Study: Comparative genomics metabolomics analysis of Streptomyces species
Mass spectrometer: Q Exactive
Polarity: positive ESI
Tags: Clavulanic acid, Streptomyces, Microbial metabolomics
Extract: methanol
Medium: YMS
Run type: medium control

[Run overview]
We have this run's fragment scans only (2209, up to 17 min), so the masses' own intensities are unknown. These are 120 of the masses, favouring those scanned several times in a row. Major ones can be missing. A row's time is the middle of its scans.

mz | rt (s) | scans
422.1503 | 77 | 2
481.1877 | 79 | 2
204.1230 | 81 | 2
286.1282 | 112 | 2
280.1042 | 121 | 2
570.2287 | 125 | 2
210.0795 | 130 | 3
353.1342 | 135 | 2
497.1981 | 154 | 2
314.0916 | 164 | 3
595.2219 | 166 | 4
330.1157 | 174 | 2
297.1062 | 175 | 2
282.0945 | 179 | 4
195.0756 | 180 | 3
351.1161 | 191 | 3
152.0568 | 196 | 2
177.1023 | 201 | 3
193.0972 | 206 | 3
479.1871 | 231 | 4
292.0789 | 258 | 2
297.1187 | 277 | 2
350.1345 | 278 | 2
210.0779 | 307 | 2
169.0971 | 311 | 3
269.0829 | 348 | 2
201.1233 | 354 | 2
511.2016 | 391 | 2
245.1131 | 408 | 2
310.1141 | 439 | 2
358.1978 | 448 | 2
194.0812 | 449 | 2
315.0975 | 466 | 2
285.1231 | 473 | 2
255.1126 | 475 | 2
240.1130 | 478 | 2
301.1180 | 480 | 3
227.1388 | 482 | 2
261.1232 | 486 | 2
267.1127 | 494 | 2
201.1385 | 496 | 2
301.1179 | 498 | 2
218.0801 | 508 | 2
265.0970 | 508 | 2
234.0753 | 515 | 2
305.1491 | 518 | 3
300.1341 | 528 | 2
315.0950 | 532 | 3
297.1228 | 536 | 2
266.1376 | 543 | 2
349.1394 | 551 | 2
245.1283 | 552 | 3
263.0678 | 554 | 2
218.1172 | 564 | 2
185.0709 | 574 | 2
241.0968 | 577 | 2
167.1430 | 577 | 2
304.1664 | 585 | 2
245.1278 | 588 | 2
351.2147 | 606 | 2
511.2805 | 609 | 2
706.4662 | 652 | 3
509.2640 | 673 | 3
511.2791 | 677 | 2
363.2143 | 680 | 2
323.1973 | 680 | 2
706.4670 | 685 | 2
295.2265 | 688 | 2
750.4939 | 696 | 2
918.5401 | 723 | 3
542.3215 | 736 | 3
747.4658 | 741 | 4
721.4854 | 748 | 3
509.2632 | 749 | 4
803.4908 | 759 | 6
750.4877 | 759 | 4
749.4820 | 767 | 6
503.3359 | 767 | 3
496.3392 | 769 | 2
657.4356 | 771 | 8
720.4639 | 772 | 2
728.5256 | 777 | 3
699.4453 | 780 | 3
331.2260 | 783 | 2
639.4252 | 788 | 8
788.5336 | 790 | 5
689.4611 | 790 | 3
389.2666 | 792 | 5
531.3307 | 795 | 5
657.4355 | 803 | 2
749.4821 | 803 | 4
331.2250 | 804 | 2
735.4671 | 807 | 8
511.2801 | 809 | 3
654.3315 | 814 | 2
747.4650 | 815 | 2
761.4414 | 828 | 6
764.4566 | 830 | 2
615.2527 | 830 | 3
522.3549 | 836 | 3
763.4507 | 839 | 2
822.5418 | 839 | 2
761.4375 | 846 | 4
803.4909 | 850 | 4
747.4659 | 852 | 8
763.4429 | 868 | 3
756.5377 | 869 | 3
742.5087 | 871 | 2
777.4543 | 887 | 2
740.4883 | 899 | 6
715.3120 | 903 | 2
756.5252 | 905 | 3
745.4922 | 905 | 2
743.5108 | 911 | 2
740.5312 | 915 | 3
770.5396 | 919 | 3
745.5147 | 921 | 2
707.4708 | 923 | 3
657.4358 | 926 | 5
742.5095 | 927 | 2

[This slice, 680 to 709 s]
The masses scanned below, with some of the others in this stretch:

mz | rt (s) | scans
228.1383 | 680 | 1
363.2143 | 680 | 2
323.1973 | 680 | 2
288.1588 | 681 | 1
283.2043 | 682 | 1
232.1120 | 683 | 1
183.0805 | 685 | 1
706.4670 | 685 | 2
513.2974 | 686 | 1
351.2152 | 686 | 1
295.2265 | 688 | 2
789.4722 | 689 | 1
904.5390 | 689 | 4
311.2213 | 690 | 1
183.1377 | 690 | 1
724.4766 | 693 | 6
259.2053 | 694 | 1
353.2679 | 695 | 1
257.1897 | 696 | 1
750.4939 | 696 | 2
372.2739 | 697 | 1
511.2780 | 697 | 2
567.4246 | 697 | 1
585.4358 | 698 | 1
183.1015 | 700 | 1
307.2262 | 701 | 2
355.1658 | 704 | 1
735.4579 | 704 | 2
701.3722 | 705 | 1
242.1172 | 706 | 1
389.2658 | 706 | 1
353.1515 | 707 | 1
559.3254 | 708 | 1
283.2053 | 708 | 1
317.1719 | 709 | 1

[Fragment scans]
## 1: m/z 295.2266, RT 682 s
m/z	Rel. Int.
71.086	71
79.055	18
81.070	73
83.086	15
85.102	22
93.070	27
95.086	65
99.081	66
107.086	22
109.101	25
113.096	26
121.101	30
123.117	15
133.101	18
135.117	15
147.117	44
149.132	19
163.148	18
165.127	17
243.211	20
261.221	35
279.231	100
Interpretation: Ion formula C18H31O3+; adduct and structure open.
Fragment ions: 165.127 C11H17O+ | 163.148 C12H19+ | 149.132 C11H17+ | 147.117 C11H15+ | 135.117 C10H15+ | 133.101 C10H13+ | 123.117 C9H15+ | 121.101 C9H13+ | 113.096 C7H13O+ | 109.101 C8H13+ | 107.086 C8H11+ | 99.081 C6H11O+ | 95.086 C7H11+ | 93.070 C7H9+ | 85.102 C6H13+ | 83.086 C6H11+ | 81.070 C6H9+ | 79.055 C6H7+ | 71.086 C5H11+

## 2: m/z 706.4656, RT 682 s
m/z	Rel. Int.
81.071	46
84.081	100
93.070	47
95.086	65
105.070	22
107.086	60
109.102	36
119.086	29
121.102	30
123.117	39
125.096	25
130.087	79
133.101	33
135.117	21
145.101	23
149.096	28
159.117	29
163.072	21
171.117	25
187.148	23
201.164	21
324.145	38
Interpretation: Small ions: 171.117 C13H15+, 159.117 C12H15+, 149.096 C10H13O+, 145.101 C11H13+, 135.117 C10H15+, 133.101 C10H13+, 130.087 C6H12NO2+, 125.096 C8H13O+, 123.117 C9H15+, 121.102 C9H13+, 119.086 C9H11+, 109.102 C8H13+, 107.086 C8H11+, 105.070 C8H9+, 95.086 C7H11+, 93.070 C7H9+.

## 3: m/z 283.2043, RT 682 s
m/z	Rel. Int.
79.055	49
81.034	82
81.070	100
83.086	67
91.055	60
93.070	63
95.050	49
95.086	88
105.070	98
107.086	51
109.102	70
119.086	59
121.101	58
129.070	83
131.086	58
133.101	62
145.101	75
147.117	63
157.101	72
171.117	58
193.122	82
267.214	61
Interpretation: Small ions: 171.117 C13H15+, 157.101 C12H13+, 147.117 C11H15+, 145.101 C11H13+, 133.101 C10H13+, 131.086 C10H11+, 129.070 C10H9+, 121.101 C9H13+, 119.086 C9H11+, 109.102 C8H13+, 107.086 C8H11+, 105.070 C8H9+, 95.086 C7H11+, 95.050 C6H7O+, 93.070 C7H9+, 91.055 C7H7+, 83.086 C6H11+, 81.070 C6H9+, 81.034 C5H5O+, 79.055 C6H7+.

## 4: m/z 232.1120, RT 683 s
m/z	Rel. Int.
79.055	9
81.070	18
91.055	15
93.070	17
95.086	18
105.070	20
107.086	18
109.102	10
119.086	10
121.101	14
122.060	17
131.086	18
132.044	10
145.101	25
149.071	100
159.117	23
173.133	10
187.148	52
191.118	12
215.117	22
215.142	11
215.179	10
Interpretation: Small ions: 121.101 C9H13+, 109.102 C8H13+, 107.086 C8H11+, 105.070 C8H9+, 95.086 C7H11+, 93.070 C7H9+, 91.055 C7H7+, 81.070 C6H9+.

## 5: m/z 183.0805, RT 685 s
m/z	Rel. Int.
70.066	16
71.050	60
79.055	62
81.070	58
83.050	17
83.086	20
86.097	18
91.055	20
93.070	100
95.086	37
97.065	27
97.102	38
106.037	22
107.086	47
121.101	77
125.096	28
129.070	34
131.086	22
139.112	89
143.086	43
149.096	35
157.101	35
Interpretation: Small ions: 143.086 C11H11+, 129.070 C10H9+, 121.101 C9H13+, 107.086 C8H11+, 93.070 C7H9+, 91.055 C7H7+, 86.097 C5H12N+, 83.050 C5H7O+, 81.070 C6H9+.

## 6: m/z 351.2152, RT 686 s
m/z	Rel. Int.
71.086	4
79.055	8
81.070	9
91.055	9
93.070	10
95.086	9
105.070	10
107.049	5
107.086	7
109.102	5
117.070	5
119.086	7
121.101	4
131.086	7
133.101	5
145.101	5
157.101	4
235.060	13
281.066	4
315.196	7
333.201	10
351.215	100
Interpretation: Small ions: 157.101 C12H13+, 145.101 C11H13+, 133.101 C10H13+, 131.086 C10H11+, 121.101 C9H13+, 119.086 C9H11+, 117.070 C9H9+, 109.102 C8H13+, 107.086 C8H11+, 107.049 C7H7O+, 105.070 C8H9+, 95.086 C7H11+, 93.070 C7H9+, 91.055 C7H7+, 81.070 C6H9+, 79.055 C6H7+.

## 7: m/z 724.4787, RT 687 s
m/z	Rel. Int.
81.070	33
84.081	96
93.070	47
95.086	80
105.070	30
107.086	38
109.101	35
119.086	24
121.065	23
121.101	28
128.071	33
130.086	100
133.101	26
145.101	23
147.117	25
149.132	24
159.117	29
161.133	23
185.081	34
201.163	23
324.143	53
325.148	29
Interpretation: Small ions: 161.133 C12H17+, 159.117 C12H15+, 149.132 C11H17+, 147.117 C11H15+, 145.101 C11H13+, 133.101 C10H13+, 130.086 C6H12NO2+, 128.071 C6H10NO2+, 121.101 C9H13+, 121.065 C8H9O+, 119.086 C9H11+, 109.101 C8H13+, 107.086 C8H11+, 105.070 C8H9+, 95.086 C7H11+, 93.070 C7H9+, 84.081 C5H10N+, 81.070 C6H9+.

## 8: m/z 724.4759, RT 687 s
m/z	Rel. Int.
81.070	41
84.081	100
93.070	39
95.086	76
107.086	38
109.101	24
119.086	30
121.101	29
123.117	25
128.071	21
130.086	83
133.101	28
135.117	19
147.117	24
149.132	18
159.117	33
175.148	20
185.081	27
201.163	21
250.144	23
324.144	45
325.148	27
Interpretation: Small ions: 159.117 C12H15+, 147.117 C11H15+, 135.117 C10H15+, 133.101 C10H13+, 130.086 C6H12NO2+, 128.071 C6H10NO2+, 123.117 C9H15+, 121.101 C9H13+, 119.086 C9H11+, 109.101 C8H13+, 107.086 C8H11+, 95.086 C7H11+, 93.070 C7H9+, 84.081 C5H10N+, 81.070 C6H9+.

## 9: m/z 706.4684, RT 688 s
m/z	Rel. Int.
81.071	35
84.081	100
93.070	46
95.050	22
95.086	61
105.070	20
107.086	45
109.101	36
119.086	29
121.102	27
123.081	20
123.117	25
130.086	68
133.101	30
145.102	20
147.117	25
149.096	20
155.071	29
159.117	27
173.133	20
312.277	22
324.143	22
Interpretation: Small ions: 173.133 C13H17+, 159.117 C12H15+, 155.071 C8H11O3+, 149.096 C10H13O+, 147.117 C11H15+, 145.102 C11H13+, 133.101 C10H13+, 130.086 C6H12NO2+, 123.117 C9H15+, 123.081 C8H11O+, 121.102 C9H13+, 119.086 C9H11+, 109.101 C8H13+, 107.086 C8H11+, 105.070 C8H9+, 95.086 C7H11+, 95.050 C6H7O+, 93.070 C7H9+.

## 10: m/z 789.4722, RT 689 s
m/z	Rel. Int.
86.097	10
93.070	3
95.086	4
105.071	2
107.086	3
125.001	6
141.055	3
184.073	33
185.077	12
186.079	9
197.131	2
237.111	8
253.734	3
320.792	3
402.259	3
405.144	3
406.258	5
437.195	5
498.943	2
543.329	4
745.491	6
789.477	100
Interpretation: Small ions: 141.055 C7H9O3+, 107.086 C8H11+, 93.070 C7H9+.

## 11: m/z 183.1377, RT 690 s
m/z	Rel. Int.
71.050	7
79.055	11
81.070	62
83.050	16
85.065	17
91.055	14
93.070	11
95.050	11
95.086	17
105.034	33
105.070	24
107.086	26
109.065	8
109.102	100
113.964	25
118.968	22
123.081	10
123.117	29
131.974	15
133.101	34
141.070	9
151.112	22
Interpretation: Likely formula C11H18O2 ([M+H]+, ion C11H19O2+).
Fragment ions: 151.112 C10H15O+ loss of CH4O | 133.101 C10H13+ | 123.117 C9H15+ loss of C2H4O2 | 123.081 C8H11O+ loss of C3H8O | 109.102 C8H13+ loss of C3H6O2 | 109.065 C7H9O+ loss of C4H10O | 107.086 C8H11+ loss of C3H8O2 | 105.070 C8H9+ | 95.086 C7H11+ loss of C4H8O2 | 95.050 C6H7O+ loss of C5H12O | 93.070 C7H9+ loss of C4H10O2 | 91.055 C7H7+ | 85.065 C5H9O+ loss of C6H10O | 83.050 C5H7O+ | 81.070 C6H9+ | 79.055 C6H7+ | 71.050 C4H7O+

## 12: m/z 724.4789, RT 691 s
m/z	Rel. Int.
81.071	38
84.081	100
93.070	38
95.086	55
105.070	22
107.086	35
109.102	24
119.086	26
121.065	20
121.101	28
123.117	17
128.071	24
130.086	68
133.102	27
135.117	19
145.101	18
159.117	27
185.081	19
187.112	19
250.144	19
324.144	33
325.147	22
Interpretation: Ranked ion formulas (unconfirmed): C43H66NO8+, score 0.29. Small ions: 159.117 C12H15+, 145.101 C11H13+, 135.117 C10H15+, 133.102 C10H13+, 130.086 C6H12NO2+, 128.071 C6H10NO2+, 123.117 C9H15+, 121.101 C9H13+, 121.065 C8H9O+, 119.086 C9H11+, 109.102 C8H13+, 107.086 C8H11+, 105.070 C8H9+, 95.086 C7H11+, 93.070 C7H9+, 84.081 C5H10N+.

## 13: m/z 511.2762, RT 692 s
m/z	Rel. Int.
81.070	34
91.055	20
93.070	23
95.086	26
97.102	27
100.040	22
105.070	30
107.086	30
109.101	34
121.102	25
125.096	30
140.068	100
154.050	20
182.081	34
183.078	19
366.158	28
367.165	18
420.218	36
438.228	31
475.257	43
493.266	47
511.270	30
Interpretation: Likely formula C24H38N4O8 ([M+H]+, ion C24H39N4O8+). This scan alone may not settle the call.
Fragment ions: 493.266 C24H37N4O7+ loss of H2O | 475.257 C24H35N4O6+ loss of 2 H2O | 367.165 C21H23N2O4+ | 366.158 C21H22N2O4+• | 182.081 C9H12NO3+ | 154.050 C7H8NO3+ | 125.096 C8H13O+ | 121.102 C9H13+ | 109.101 C8H13+ | 107.086 C8H11+ | 105.070 C8H9+ | 100.040 C4H6NO2+ | 97.102 C7H13+ | 95.086 C7H11+ | 93.070 C7H9+ | 91.055 C7H7+ | 81.070 C6H9+

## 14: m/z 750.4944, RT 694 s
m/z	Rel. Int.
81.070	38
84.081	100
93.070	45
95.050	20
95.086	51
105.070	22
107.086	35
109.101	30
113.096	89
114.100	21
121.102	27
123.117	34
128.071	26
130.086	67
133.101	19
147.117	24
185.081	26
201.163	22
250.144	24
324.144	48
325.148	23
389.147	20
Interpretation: Small ions: 147.117 C11H15+, 133.101 C10H13+, 130.086 C6H12NO2+, 128.071 C6H10NO2+, 123.117 C9H15+, 121.102 C9H13+, 113.096 C7H13O+, 109.101 C8H13+, 107.086 C8H11+, 105.070 C8H9+, 95.086 C7H11+, 95.050 C6H7O+, 93.070 C7H9+, 81.070 C6H9+.

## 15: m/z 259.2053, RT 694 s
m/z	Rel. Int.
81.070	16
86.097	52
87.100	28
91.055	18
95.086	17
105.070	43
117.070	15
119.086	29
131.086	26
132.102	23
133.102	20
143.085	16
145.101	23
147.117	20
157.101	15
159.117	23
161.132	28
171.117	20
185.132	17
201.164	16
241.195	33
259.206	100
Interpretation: Precursor loses H2O to 241.195. Small ions: 171.117 C13H15+, 161.132 C12H17+, 159.117 C12H15+, 157.101 C12H13+, 147.117 C11H15+, 145.101 C11H13+, 143.085 C11H11+, 131.086 C10H11+, 119.086 C9H11+, 117.070 C9H9+, 105.070 C8H9+, 95.086 C7H11+, 91.055 C7H7+, 81.070 C6H9+.

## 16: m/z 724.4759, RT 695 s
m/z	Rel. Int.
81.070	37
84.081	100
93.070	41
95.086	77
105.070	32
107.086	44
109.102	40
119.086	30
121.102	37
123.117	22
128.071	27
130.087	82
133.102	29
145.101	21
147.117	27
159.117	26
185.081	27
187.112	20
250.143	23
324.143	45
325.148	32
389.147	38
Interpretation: Small ions: 159.117 C12H15+, 147.117 C11H15+, 145.101 C11H13+, 133.102 C10H13+, 130.087 C6H12NO2+, 128.071 C6H10NO2+, 123.117 C9H15+, 121.102 C9H13+, 119.086 C9H11+, 109.102 C8H13+, 107.086 C8H11+, 105.070 C8H9+, 95.086 C7H11+, 93.070 C7H9+, 84.081 C5H10N+, 81.070 C6H9+.

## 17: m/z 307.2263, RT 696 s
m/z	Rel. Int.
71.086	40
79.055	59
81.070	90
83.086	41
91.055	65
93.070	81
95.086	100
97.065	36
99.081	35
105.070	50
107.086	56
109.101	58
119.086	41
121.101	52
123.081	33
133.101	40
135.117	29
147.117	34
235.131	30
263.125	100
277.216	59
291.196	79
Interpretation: A weak lead: MG 16:3, C19H32O4, [M+H-H2O]+.
Fragment ions: 291.196 C18H27O3+ loss of CH4 | 277.216 C18H29O2+ loss of CH2O | 147.117 C11H15+ | 135.117 C10H15+ | 133.101 C10H13+ | 123.081 C8H11O+ | 121.101 C9H13+ | 119.086 C9H11+ | 109.101 C8H13+ | 107.086 C8H11+ | 105.070 C8H9+ | 99.081 C6H11O+ | 97.065 C6H9O+ | 95.086 C7H11+ | 93.070 C7H9+ | 91.055 C7H7+ | 83.086 C6H11+ | 81.070 C6H9+ | 79.055 C6H7+ | 71.086 C5H11+

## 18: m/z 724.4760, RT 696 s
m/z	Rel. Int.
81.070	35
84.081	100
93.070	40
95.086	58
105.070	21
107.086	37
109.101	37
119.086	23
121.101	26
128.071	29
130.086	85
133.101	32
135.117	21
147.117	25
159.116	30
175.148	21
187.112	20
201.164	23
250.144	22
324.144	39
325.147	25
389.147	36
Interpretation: Small ions: 147.117 C11H15+, 135.117 C10H15+, 133.101 C10H13+, 130.086 C6H12NO2+, 128.071 C6H10NO2+, 121.101 C9H13+, 119.086 C9H11+, 109.101 C8H13+, 107.086 C8H11+, 105.070 C8H9+, 95.086 C7H11+, 93.070 C7H9+, 84.081 C5H10N+.

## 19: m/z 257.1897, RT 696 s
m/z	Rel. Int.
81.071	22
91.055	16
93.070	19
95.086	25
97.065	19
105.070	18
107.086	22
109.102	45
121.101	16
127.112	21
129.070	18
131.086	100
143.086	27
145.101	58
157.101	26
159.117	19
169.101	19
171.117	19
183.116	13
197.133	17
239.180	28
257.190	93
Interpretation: Ion formula C18H25O+; adduct and structure open.
Fragment ions: 257.190 precursor | 239.180 C18H23+ loss of H2O | 197.133 C15H17+ loss of C3H8O | 183.116 C14H15+ loss of C4H10O | 171.117 C13H15+ loss of C5H10O | 169.101 C13H13+ loss of C5H12O | 159.117 C12H15+ loss of C6H10O | 157.101 C12H13+ | 145.101 C11H13+ | 143.086 C11H11+ | 131.086 C10H11+ | 129.070 C10H9+ | 127.112 C8H15O+ | 121.101 C9H13+ | 109.102 C8H13+ | 107.086 C8H11+ | 105.070 C8H9+ | 97.065 C6H9O+ | 95.086 C7H11+ | 93.070 C7H9+ | 91.055 C7H7+ | 81.071 C6H9+

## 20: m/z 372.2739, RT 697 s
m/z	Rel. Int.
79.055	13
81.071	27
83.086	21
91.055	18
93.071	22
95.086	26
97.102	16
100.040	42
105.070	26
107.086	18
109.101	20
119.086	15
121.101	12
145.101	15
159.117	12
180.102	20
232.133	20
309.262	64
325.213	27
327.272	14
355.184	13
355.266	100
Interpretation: Tentative composition C20H38NO5+.
Fragment ions: 180.102 C10H14NO2+ | 159.117 C12H15+ | 145.101 C11H13+ | 121.101 C9H13+ | 119.086 C9H11+ | 109.101 C8H13+ | 107.086 C8H11+ | 105.070 C8H9+ | 100.040 C4H6NO2+ | 97.102 C7H13+ | 95.086 C7H11+ | 93.071 C7H9+ | 91.055 C7H7+ | 83.086 C6H11+ | 81.071 C6H9+ | 79.055 C6H7+

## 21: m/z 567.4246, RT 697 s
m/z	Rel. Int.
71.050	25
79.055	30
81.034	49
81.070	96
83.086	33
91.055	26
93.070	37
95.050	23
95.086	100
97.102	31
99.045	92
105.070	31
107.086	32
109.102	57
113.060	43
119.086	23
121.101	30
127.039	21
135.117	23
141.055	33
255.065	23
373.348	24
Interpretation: Small ions: 141.055 C7H9O3+, 135.117 C10H15+, 127.039 C6H7O3+, 121.101 C9H13+, 119.086 C9H11+, 113.060 C6H9O2+, 109.102 C8H13+, 107.086 C8H11+, 105.070 C8H9+, 99.045 C5H7O2+, 97.102 C7H13+, 95.086 C7H11+, 95.050 C6H7O+, 93.070 C7H9+, 91.055 C7H7+, 83.086 C6H11+.

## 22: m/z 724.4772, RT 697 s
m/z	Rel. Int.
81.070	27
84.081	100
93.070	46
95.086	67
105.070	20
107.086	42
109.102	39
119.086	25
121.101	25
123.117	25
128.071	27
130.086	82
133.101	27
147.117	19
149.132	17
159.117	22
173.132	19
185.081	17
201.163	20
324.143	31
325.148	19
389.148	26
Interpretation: Small ions: 159.117 C12H15+, 133.101 C10H13+, 130.086 C6H12NO2+, 128.071 C6H10NO2+, 123.117 C9H15+, 121.101 C9H13+, 119.086 C9H11+, 109.102 C8H13+, 107.086 C8H11+, 105.070 C8H9+, 95.086 C7H11+, 93.070 C7H9+, 84.081 C5H10N+, 81.070 C6H9+.

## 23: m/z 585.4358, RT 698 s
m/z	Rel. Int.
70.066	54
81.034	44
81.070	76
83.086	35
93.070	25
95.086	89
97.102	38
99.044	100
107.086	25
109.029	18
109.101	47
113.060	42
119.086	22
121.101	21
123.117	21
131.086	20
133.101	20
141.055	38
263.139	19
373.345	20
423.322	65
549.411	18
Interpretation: Small ions: 141.055 C7H9O3+, 133.101 C10H13+, 131.086 C10H11+, 123.117 C9H15+, 121.101 C9H13+, 119.086 C9H11+, 113.060 C6H9O2+, 109.101 C8H13+, 109.029 C6H5O2+, 107.086 C8H11+, 99.044 C5H7O2+, 97.102 C7H13+, 95.086 C7H11+, 93.070 C7H9+, 81.070 C6H9+, 81.034 C5H5O+.

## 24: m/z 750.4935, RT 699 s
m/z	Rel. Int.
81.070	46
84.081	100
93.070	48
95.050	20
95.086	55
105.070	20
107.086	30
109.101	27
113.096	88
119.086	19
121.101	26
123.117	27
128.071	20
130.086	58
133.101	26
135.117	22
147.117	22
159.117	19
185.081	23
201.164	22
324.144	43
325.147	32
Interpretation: Ranked ion formulas (unconfirmed): C45H68NO8+, score 0.65. The first would be C45H67NO8 as [M+H]+. Assuming C45H68NO8+: fragment formulas: 324.144 C16H22NO6+, 201.164 C15H21+, 185.081 C9H13O4+, 159.117 C12H15+, 147.117 C11H15+, 135.117 C10H15+, 133.101 C10H13+, 130.086 C6H12NO2+, 128.071 C6H10NO2+, 123.117 C9H15+, 121.101 C9H13+, 119.086 C9H11+, 113.096 C7H13O+, 109.101 C8H13+, 107.086 C8H11+, 105.070 C8H9+, 95.086 C7H11+, 95.050 C6H7O+, 93.070 C7H9+, 84.081 C5H10N+, 81.070 C6H9+.

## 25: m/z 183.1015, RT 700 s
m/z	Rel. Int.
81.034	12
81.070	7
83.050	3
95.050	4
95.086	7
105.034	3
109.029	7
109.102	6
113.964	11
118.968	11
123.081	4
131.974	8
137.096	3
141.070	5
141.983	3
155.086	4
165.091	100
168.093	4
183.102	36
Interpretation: Likely formula C10H14O3 ([M+H]+, ion C10H15O3+).
Fragment ions: 183.102 precursor | 165.091 C10H13O2+ loss of H2O | 123.081 C8H11O+ loss of C2H4O2 | 109.102 C8H13+ loss of C2H2O3 | 109.029 C6H5O2+ loss of C4H10O | 95.086 C7H11+ loss of C3H4O3 | 81.070 C6H9+ | 81.034 C5H5O+

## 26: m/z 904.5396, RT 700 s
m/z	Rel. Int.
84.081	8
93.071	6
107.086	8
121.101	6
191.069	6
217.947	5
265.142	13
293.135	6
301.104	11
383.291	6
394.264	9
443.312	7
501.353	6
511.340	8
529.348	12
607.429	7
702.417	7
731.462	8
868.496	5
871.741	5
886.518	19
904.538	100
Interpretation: Unknown.

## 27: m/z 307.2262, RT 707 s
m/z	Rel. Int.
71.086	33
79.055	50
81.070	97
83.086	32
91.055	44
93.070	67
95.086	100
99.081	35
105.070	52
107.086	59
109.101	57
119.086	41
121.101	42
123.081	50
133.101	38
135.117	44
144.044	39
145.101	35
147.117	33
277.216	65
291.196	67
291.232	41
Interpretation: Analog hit: FA 18:4 | [M+H]+ | delta +30.0106 | +CH2O. Formula C19H30O3, [M+H]+. The link is tentative.
Fragment ions: 277.216 C18H29O2+ loss of CH2O | 147.117 C11H15+ | 145.101 C11H13+ | 135.117 C10H15+ | 133.101 C10H13+ | 123.081 C8H11O+ | 121.101 C9H13+ | 119.086 C9H11+ | 109.101 C8H13+ | 107.086 C8H11+ | 105.070 C8H9+ | 99.081 C6H11O+ | 95.086 C7H11+ | 93.070 C7H9+ | 91.055 C7H7+ | 83.086 C6H11+ | 81.070 C6H9+ | 79.055 C6H7+ | 71.086 C5H11+

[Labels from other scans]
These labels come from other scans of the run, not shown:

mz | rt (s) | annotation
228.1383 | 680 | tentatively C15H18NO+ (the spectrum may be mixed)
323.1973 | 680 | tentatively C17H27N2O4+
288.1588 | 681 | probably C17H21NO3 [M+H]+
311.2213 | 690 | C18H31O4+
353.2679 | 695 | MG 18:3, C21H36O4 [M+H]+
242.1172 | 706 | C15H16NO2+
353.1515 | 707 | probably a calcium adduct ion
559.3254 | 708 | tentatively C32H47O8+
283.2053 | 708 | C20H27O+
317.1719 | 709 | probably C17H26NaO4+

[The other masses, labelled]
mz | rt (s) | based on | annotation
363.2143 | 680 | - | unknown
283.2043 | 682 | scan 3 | unknown
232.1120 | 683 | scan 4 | unknown
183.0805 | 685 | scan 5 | unknown
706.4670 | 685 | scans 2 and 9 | unknown
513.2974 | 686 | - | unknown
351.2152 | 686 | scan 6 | unknown
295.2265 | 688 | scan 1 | C18H31O3+
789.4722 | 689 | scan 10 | unknown
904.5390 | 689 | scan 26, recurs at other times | unknown (perhaps background, or a peak's tail)
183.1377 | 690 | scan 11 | probably C11H18O2 [M+H]+
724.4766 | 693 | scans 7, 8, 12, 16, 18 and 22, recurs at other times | unknown (perhaps background, or a peak's tail)
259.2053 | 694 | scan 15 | unknown
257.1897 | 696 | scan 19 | C18H25O+
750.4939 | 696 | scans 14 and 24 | unknown
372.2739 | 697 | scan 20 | tentatively C20H38NO5+
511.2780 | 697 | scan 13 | probably C24H38N4O8 [M+H]+
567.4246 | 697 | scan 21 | unknown
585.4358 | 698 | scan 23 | unknown
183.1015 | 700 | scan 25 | probably C10H14O3 [M+H]+
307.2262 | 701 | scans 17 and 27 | tentatively MG 16:3, C19H32O4 [M+H-H2O]+
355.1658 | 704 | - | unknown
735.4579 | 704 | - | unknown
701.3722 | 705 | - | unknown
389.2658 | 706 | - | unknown